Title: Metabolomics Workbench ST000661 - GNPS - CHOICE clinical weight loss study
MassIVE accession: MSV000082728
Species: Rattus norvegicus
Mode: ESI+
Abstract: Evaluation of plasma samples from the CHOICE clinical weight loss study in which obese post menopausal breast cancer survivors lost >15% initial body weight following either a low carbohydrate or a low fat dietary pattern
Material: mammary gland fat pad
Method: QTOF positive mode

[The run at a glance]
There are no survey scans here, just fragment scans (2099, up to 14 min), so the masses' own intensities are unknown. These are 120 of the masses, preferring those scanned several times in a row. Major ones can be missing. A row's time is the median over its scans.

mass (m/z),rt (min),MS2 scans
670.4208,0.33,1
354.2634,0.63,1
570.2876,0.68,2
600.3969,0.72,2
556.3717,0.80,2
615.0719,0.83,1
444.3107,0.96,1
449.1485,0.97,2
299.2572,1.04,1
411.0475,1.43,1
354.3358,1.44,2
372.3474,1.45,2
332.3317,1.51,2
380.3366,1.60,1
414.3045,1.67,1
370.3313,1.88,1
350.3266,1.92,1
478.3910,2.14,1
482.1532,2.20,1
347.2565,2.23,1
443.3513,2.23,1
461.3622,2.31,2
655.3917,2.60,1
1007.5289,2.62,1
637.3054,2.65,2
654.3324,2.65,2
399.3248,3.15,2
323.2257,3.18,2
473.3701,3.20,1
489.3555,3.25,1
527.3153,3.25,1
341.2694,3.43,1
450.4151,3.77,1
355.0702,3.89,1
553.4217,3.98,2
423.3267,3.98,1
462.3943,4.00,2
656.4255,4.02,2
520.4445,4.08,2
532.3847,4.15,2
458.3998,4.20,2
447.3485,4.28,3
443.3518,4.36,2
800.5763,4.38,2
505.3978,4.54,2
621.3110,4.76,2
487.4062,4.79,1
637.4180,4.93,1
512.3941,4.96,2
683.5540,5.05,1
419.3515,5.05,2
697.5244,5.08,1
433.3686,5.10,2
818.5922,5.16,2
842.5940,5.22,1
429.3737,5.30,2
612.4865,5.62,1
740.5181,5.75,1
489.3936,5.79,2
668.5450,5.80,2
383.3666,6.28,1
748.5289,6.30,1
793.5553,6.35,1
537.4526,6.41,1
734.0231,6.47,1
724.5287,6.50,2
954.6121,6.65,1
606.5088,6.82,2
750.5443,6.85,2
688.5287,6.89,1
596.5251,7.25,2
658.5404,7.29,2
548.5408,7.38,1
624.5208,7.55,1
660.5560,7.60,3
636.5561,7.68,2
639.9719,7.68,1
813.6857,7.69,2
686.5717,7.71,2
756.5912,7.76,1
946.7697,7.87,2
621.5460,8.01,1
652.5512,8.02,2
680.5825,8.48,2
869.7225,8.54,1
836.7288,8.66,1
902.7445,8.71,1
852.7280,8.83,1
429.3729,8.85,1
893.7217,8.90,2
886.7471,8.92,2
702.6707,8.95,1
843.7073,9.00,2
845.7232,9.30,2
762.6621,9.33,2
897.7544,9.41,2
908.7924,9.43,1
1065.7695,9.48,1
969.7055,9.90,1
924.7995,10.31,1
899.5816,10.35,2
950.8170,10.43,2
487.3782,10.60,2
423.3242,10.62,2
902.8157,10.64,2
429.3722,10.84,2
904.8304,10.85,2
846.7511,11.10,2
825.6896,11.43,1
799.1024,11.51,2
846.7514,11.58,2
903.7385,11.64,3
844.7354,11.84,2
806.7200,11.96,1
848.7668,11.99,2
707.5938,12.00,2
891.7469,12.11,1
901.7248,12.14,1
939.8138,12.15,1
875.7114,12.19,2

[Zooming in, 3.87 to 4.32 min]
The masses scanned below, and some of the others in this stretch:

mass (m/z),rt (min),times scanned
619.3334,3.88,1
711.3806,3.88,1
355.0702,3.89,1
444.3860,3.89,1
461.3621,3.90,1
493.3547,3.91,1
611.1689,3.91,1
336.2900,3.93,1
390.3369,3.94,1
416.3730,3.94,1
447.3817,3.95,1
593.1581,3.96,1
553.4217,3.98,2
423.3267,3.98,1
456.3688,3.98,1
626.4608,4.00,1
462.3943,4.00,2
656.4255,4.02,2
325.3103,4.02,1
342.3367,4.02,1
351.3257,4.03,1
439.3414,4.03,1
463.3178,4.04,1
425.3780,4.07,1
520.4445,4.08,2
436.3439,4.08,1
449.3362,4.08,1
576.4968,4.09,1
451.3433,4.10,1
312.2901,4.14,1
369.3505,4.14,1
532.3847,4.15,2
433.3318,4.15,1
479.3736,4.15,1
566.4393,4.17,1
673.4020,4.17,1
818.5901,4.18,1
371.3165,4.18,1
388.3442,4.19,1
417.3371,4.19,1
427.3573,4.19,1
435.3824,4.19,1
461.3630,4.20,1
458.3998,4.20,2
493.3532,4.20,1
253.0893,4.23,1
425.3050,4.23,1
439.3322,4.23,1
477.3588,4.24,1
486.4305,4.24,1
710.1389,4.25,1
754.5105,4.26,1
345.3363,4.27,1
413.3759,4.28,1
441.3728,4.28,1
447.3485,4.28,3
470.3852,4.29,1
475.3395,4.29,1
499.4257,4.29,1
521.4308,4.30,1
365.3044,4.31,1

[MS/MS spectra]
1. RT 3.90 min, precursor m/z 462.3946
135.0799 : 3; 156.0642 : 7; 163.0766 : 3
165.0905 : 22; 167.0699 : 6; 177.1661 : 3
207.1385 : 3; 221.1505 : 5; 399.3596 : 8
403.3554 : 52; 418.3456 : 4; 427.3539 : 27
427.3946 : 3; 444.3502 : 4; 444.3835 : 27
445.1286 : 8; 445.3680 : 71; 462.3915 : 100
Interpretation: Ion formula C29H52NO3+; adduct and structure open. (p = 0.98)

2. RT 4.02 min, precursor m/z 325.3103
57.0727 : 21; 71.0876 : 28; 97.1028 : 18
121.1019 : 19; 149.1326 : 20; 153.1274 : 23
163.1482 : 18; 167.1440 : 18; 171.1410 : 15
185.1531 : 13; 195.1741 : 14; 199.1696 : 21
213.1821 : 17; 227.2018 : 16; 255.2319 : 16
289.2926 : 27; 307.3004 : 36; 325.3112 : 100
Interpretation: Ion formula C21H41O2+; adduct and structure open. (p = 0.97) Likely class: Fatty Acyls.

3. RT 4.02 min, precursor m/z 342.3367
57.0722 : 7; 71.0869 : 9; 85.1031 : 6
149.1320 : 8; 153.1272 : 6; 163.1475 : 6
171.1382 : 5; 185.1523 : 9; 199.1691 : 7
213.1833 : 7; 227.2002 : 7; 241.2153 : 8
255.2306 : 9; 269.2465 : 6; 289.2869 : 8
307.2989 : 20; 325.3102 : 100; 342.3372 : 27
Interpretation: Ion formula C21H44NO2+; adduct and structure open. (p = 0.99).
Possible structures for C21H40O2 [M+NH4]+ (probability): 10-[(1R,2S)-2-octylcyclopropyl]decanoic acid, CCCCCCCCC1CC1CCCCCCCCCC(=O)O (10%); none of these (90%)

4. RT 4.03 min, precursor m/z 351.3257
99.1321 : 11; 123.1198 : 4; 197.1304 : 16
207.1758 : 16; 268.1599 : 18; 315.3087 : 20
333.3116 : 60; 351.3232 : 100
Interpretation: Ion formula C23H43O2+; adduct and structure open. A better scan would help confirm this.

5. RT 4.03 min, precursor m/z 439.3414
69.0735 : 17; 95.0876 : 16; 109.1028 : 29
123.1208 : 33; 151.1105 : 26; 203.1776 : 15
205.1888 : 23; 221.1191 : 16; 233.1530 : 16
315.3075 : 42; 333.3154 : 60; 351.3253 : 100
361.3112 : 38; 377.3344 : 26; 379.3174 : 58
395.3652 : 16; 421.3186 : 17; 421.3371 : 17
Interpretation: Unknown.

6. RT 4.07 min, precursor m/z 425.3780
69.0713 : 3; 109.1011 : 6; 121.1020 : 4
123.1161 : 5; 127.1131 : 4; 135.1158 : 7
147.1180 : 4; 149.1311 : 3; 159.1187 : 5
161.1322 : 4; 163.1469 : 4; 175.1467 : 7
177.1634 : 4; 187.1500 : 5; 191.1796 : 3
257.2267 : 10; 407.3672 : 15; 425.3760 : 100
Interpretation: Precursor loses H2O to 407.3672. Ion formula C30H49O+; adduct and structure open.

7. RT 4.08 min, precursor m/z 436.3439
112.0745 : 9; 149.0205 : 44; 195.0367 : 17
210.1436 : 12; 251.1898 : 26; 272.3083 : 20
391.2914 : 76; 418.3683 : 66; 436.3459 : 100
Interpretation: Ion formula C26H46NO4+; adduct and structure open. A better scan would help confirm this.

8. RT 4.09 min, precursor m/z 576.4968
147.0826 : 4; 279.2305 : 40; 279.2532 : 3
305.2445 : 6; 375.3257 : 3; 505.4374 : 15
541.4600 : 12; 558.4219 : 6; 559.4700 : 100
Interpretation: Likely formula C36H62O4 ([M+NH4]+, ion C36H66NO4+). (p = 0.95)

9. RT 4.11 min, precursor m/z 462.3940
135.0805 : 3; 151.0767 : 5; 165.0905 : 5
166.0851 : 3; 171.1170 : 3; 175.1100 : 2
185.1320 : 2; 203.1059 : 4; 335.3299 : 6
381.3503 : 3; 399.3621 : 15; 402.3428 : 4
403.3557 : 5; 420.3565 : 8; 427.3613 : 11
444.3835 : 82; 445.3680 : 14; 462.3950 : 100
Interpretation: Ion formula C29H52NO3+; adduct and structure open. (p = 0.94)

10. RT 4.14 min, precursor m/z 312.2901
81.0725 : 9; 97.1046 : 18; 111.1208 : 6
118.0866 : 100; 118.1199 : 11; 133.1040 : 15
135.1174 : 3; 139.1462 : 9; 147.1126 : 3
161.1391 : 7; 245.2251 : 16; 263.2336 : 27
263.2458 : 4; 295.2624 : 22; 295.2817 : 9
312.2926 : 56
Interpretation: Ion formula C19H38NO2+; adduct and structure open. A better scan would help confirm this. (p = 0.97)

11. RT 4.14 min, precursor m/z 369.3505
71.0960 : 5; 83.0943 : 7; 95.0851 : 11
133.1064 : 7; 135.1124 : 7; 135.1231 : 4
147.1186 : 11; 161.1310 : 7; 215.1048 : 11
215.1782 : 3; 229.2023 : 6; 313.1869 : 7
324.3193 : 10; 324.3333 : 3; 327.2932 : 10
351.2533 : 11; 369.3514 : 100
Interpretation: Best ion formula, uncertain: C27H45+. This spectrum alone may not be enough to confirm it.

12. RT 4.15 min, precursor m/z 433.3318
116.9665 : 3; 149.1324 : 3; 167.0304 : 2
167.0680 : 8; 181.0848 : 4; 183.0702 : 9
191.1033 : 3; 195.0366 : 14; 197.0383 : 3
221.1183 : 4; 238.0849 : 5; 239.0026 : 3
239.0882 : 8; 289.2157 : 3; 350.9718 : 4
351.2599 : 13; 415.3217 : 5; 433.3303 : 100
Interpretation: Precursor loses H2O to 415.3217. Low-mass fragments fit 149.1324 C11H17+.

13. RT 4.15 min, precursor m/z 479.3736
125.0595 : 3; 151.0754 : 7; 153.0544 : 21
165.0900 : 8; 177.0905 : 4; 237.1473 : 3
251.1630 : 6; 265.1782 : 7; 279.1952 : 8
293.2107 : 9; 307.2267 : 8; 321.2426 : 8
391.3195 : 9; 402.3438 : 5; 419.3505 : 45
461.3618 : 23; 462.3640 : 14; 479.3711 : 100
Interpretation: Precursor loses H2O to 461.3618. Likely formula C29H50O5 ([M+H]+, ion C29H51O5+). (p = 0.83)

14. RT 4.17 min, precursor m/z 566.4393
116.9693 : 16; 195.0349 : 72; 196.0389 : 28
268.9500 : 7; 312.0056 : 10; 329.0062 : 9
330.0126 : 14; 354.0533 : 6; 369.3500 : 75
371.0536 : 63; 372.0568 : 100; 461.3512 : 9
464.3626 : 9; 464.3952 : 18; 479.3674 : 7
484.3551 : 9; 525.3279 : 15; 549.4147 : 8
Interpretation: Best ion formula, uncertain: C33H60NO6+. A better scan would help confirm this.

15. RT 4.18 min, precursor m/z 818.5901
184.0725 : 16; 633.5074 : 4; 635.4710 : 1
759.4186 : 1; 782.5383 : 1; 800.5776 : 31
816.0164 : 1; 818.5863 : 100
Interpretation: Precursor loses H2O to 800.5776. Likely formula C44H84NO10P ([M+H]+, ion C44H85NO10P+). (p = 0.74) Likely class: Glycerophospholipids. A better scan would help confirm this.

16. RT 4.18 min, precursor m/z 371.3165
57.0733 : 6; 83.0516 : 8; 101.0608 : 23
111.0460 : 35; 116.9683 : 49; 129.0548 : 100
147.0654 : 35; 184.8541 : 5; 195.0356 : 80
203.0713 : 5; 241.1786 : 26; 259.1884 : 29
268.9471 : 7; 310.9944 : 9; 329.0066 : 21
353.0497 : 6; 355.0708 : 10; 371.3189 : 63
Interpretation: [M+H]+ of C22H42O4, probably Di(2-ethylhexyl) adipate, CCCCC(CC)COC(=O)CCCCC(=O)OCC(CC)CCCC.

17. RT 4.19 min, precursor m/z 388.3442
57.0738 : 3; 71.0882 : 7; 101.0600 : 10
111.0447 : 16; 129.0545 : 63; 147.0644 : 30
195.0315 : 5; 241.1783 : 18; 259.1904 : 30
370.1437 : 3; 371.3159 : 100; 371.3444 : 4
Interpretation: Comes out with scan 16, and together they fit one molecule, C22H42O4, as [M+H]+ there and [M+NH4]+ here. [M+NH4]+ of C22H42O4, probably Di(2-ethylhexyl) adipate, CCCCC(CC)COC(=O)CCCCC(=O)OCC(CC)CCCC. (p = 0.85). Likely class: Fatty Acyls.
Possible structures for C22H42O4 [M+NH4]+ (probability): Di(2-ethylhexyl) adipate, CCCCC(CC)COC(=O)CCCCC(=O)OCC(CC)CCCC (85%); Dioctyl adipate, CCCCCCCCOC(=O)CCCCC(=O)OCCCCCCCC (7%); none of these (8%)

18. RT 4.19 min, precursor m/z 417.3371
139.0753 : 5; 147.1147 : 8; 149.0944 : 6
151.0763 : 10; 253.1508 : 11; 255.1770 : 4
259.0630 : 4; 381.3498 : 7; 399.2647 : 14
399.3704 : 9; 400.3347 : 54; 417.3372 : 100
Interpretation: Likely formula C27H44O3 ([M+H]+, ion C27H45O3+). (p = 0.70). Likely class: Steroids and steroid derivatives.
Possible structures for C27H44O3 [M+H]+ (probability): Secalciferol, C=C1CCC(O)CC1=CC=C1CCCC2(C)C1CCC2C(C)CCC(O)C(C)(C)O (23%); Tacalcitol, C=C1C(=CC=C2CCCC3(C)C2CCC3C(C)CCC(O)C(C)C)CC(O)CC1O (11%); Paricalcitol, CC(C=CC(C)C(C)(C)O)C1CCC2C(=CC=C3CC(O)CC(O)C3)CCCC21C (7%); C=C1CCC(O)CC1=CC=C1CCCC2(C)C1CCC2C(C)CCCC(C)C(O)O (4%); none of these (55%)

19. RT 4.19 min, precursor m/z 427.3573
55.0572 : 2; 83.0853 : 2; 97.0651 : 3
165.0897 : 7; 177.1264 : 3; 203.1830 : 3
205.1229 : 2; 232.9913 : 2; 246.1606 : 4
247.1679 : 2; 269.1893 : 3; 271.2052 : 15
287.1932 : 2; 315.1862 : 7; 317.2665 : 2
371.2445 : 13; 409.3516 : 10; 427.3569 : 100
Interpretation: Ion formula C29H47O2+; adduct and structure open.

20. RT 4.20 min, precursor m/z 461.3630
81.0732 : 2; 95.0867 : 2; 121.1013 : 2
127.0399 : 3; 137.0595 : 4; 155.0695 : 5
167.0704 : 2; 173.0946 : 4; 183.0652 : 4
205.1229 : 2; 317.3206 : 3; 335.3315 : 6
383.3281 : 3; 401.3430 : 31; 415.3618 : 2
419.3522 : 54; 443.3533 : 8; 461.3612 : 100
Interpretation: Ion formula C29H49O4+; adduct and structure open. (p = 0.97)

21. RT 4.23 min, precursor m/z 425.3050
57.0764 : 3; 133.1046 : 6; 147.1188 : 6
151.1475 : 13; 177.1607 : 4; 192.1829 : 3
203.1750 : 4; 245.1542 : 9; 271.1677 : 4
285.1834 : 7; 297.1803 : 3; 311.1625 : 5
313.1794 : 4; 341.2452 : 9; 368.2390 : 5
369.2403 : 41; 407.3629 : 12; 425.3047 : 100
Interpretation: Best ion formula, uncertain: C28H41O3+. (p = 0.54)

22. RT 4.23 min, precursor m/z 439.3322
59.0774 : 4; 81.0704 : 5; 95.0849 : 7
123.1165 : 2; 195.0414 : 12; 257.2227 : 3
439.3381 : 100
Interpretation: Low-mass fragments fit 123.1165 C9H15+, 81.0704 C6H9+.

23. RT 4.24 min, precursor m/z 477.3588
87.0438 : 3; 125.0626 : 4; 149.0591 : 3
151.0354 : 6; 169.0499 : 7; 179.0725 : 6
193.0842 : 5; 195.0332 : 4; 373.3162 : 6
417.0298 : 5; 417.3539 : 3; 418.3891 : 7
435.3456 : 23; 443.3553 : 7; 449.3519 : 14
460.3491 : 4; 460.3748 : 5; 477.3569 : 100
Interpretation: Low-mass fragments fit 87.0438 C4H7O2+.

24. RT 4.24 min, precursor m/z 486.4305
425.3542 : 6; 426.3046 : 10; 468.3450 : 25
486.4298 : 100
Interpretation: Best ion formula, uncertain: C32H56NO2+.

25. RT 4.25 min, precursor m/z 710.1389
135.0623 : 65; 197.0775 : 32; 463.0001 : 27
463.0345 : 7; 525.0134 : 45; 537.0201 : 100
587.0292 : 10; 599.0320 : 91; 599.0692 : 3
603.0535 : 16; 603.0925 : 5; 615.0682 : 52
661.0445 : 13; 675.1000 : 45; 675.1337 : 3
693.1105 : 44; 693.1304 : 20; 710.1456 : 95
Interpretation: Precursor loses NH3 to 693.1105, H2O + NH3 to 675.1000.

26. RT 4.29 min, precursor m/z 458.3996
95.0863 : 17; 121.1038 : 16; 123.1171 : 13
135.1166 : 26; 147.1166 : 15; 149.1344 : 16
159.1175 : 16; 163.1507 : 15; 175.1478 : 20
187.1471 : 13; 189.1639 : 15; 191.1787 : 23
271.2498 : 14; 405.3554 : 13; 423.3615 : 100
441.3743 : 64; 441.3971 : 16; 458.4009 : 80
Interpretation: Ion formula C30H52NO2+; adduct and structure open. (p = 1.00)

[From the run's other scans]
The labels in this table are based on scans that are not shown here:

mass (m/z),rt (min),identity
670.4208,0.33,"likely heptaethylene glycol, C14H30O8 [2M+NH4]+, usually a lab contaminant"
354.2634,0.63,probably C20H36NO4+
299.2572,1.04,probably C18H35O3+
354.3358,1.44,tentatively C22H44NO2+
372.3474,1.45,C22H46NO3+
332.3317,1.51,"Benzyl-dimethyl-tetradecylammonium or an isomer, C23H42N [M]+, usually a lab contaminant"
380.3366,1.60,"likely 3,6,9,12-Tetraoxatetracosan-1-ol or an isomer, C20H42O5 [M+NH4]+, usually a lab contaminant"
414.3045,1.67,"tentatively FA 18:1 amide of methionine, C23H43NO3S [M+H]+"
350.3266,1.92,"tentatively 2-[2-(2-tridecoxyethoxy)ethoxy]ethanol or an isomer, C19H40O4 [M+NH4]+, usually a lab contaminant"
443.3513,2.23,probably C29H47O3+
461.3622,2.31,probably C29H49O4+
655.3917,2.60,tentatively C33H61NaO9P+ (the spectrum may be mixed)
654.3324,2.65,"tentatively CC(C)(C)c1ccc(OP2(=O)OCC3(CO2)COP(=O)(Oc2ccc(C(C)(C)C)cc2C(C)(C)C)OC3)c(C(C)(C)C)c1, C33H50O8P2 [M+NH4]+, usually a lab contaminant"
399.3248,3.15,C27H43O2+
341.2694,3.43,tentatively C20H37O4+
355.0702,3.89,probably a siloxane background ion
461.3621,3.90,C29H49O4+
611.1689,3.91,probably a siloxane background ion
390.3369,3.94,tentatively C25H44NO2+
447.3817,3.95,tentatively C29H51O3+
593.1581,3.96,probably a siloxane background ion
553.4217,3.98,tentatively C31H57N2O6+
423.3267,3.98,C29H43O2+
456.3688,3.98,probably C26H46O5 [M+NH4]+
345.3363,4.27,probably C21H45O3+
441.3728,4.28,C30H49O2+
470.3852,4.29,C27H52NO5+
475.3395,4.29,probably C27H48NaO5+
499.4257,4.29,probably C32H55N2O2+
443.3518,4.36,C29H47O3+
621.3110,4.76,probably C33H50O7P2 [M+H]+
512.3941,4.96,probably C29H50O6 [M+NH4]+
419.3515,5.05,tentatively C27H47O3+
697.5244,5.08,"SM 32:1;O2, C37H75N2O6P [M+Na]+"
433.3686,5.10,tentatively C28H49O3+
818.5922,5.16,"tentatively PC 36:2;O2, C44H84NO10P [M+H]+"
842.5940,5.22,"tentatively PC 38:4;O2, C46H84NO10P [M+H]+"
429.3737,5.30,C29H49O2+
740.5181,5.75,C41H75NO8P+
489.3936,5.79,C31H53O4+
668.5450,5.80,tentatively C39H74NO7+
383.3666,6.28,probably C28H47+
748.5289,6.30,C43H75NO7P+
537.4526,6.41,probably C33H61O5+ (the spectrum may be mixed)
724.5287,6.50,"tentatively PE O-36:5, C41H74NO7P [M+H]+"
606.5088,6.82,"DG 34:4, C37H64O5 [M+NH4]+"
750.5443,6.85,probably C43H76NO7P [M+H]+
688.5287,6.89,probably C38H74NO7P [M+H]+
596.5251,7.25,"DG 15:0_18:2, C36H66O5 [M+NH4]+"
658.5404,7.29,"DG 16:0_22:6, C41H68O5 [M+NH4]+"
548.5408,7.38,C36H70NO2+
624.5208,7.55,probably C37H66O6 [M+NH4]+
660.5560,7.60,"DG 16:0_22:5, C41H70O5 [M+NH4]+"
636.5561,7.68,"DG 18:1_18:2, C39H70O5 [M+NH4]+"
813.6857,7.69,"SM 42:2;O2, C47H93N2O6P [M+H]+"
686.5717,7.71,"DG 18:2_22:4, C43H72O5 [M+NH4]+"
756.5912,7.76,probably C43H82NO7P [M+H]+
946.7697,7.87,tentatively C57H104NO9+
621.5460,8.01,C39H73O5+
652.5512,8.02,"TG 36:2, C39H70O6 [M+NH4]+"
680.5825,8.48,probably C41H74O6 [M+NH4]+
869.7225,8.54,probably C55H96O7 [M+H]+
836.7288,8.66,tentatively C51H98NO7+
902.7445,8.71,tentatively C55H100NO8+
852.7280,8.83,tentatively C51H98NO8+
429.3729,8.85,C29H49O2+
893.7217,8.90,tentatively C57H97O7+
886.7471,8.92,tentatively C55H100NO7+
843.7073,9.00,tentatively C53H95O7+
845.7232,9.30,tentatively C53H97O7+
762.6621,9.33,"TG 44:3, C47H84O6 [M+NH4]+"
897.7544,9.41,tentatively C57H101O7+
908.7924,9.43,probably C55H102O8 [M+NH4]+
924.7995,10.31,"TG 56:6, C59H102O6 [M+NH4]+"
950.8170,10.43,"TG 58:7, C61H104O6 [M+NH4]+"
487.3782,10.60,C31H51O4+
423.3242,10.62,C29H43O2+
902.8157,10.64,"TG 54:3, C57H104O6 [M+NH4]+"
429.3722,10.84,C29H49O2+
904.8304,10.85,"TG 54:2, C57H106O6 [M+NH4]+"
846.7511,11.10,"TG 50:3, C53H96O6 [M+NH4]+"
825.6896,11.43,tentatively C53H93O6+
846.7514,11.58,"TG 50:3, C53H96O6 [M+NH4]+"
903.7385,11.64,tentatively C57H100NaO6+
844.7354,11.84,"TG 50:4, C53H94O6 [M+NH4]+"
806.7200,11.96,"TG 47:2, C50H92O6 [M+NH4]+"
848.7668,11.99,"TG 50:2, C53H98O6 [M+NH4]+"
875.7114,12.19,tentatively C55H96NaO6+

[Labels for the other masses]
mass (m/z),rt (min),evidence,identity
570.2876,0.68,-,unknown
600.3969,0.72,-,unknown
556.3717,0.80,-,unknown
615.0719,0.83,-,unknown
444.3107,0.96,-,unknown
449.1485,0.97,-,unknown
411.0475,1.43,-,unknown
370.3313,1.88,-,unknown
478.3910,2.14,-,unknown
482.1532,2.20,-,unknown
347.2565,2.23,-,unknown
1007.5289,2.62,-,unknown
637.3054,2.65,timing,"probably [M+H]+ of the molecule that gives 654.3324 (C33H50O8P2), usually a lab contaminant"
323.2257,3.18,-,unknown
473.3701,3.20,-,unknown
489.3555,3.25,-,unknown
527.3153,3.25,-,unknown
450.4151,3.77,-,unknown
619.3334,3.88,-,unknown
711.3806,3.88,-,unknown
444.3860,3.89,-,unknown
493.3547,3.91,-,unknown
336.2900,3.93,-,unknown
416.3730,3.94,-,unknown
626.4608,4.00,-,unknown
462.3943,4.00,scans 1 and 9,C29H52NO3+
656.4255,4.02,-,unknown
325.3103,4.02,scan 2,C21H41O2+
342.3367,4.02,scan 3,C21H44NO2+
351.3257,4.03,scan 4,probably C23H43O2+
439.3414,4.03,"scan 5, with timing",probably [M+H]+ of the molecule that gives 456.3688 (C26H46O5)
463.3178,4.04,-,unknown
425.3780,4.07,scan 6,probably C30H49O+
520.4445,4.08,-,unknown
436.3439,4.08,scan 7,probably C26H46NO4+
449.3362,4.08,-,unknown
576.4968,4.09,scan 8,probably C36H62O4 [M+NH4]+
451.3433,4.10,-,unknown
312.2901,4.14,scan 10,probably C19H38NO2+
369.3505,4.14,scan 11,tentatively C27H45+
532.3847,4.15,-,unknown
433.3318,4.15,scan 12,unknown
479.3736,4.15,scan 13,probably C29H50O5 [M+H]+
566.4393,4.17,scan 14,tentatively C33H60NO6+
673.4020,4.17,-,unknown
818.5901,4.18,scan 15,probably C44H84NO10P [M+H]+
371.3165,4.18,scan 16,"likely Di(2-ethylhexyl) adipate, C22H42O4 [M+H]+, usually a lab contaminant"
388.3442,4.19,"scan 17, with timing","probably [M+NH4]+ of the molecule that gives 371.3165 (likely Di(2-ethylhexyl) adipate), usually a lab contaminant"
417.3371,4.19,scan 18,probably C27H44O3 [M+H]+
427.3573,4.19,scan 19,probably C29H47O2+
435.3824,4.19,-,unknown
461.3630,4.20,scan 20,C29H49O4+
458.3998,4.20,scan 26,C30H52NO2+
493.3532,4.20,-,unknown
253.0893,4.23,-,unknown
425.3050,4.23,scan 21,tentatively C28H41O3+
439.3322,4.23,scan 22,unknown
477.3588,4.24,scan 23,unknown
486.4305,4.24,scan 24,tentatively C32H56NO2+
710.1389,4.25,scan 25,unknown
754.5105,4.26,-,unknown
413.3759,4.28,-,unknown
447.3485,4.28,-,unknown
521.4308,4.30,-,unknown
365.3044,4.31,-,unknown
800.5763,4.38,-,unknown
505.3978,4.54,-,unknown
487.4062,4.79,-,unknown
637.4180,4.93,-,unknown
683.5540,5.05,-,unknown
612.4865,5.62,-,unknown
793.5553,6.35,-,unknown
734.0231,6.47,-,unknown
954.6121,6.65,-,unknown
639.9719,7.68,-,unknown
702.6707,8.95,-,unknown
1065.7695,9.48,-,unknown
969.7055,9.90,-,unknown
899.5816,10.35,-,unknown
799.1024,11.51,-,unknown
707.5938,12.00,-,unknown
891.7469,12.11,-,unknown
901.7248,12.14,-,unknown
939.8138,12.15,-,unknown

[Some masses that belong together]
- At 2.65 min, 2 masses probably come from one molecule, tentatively CC(C)(C)c1ccc(OP2(=O)OCC3(CO2)COP(=O)(Oc2ccc(C(C)(C)C)cc2C(C)(C)C)OC3)c(C(C)(C)C)c1 (C33H50O8P2), usually a lab contaminant: 654.3324 [M+NH4]+ and 637.3054 [M+H]+.
- At 3.98 min, 2 masses probably come from one molecule, C26H46O5: 456.3688 [M+NH4]+ and 439.3414 [M+H]+.
- At 4.18 min, 2 masses probably come from one molecule, likely Di(2-ethylhexyl) adipate (C22H42O4), usually a lab contaminant: 371.3165 [M+H]+ and 388.3442 [M+NH4]+.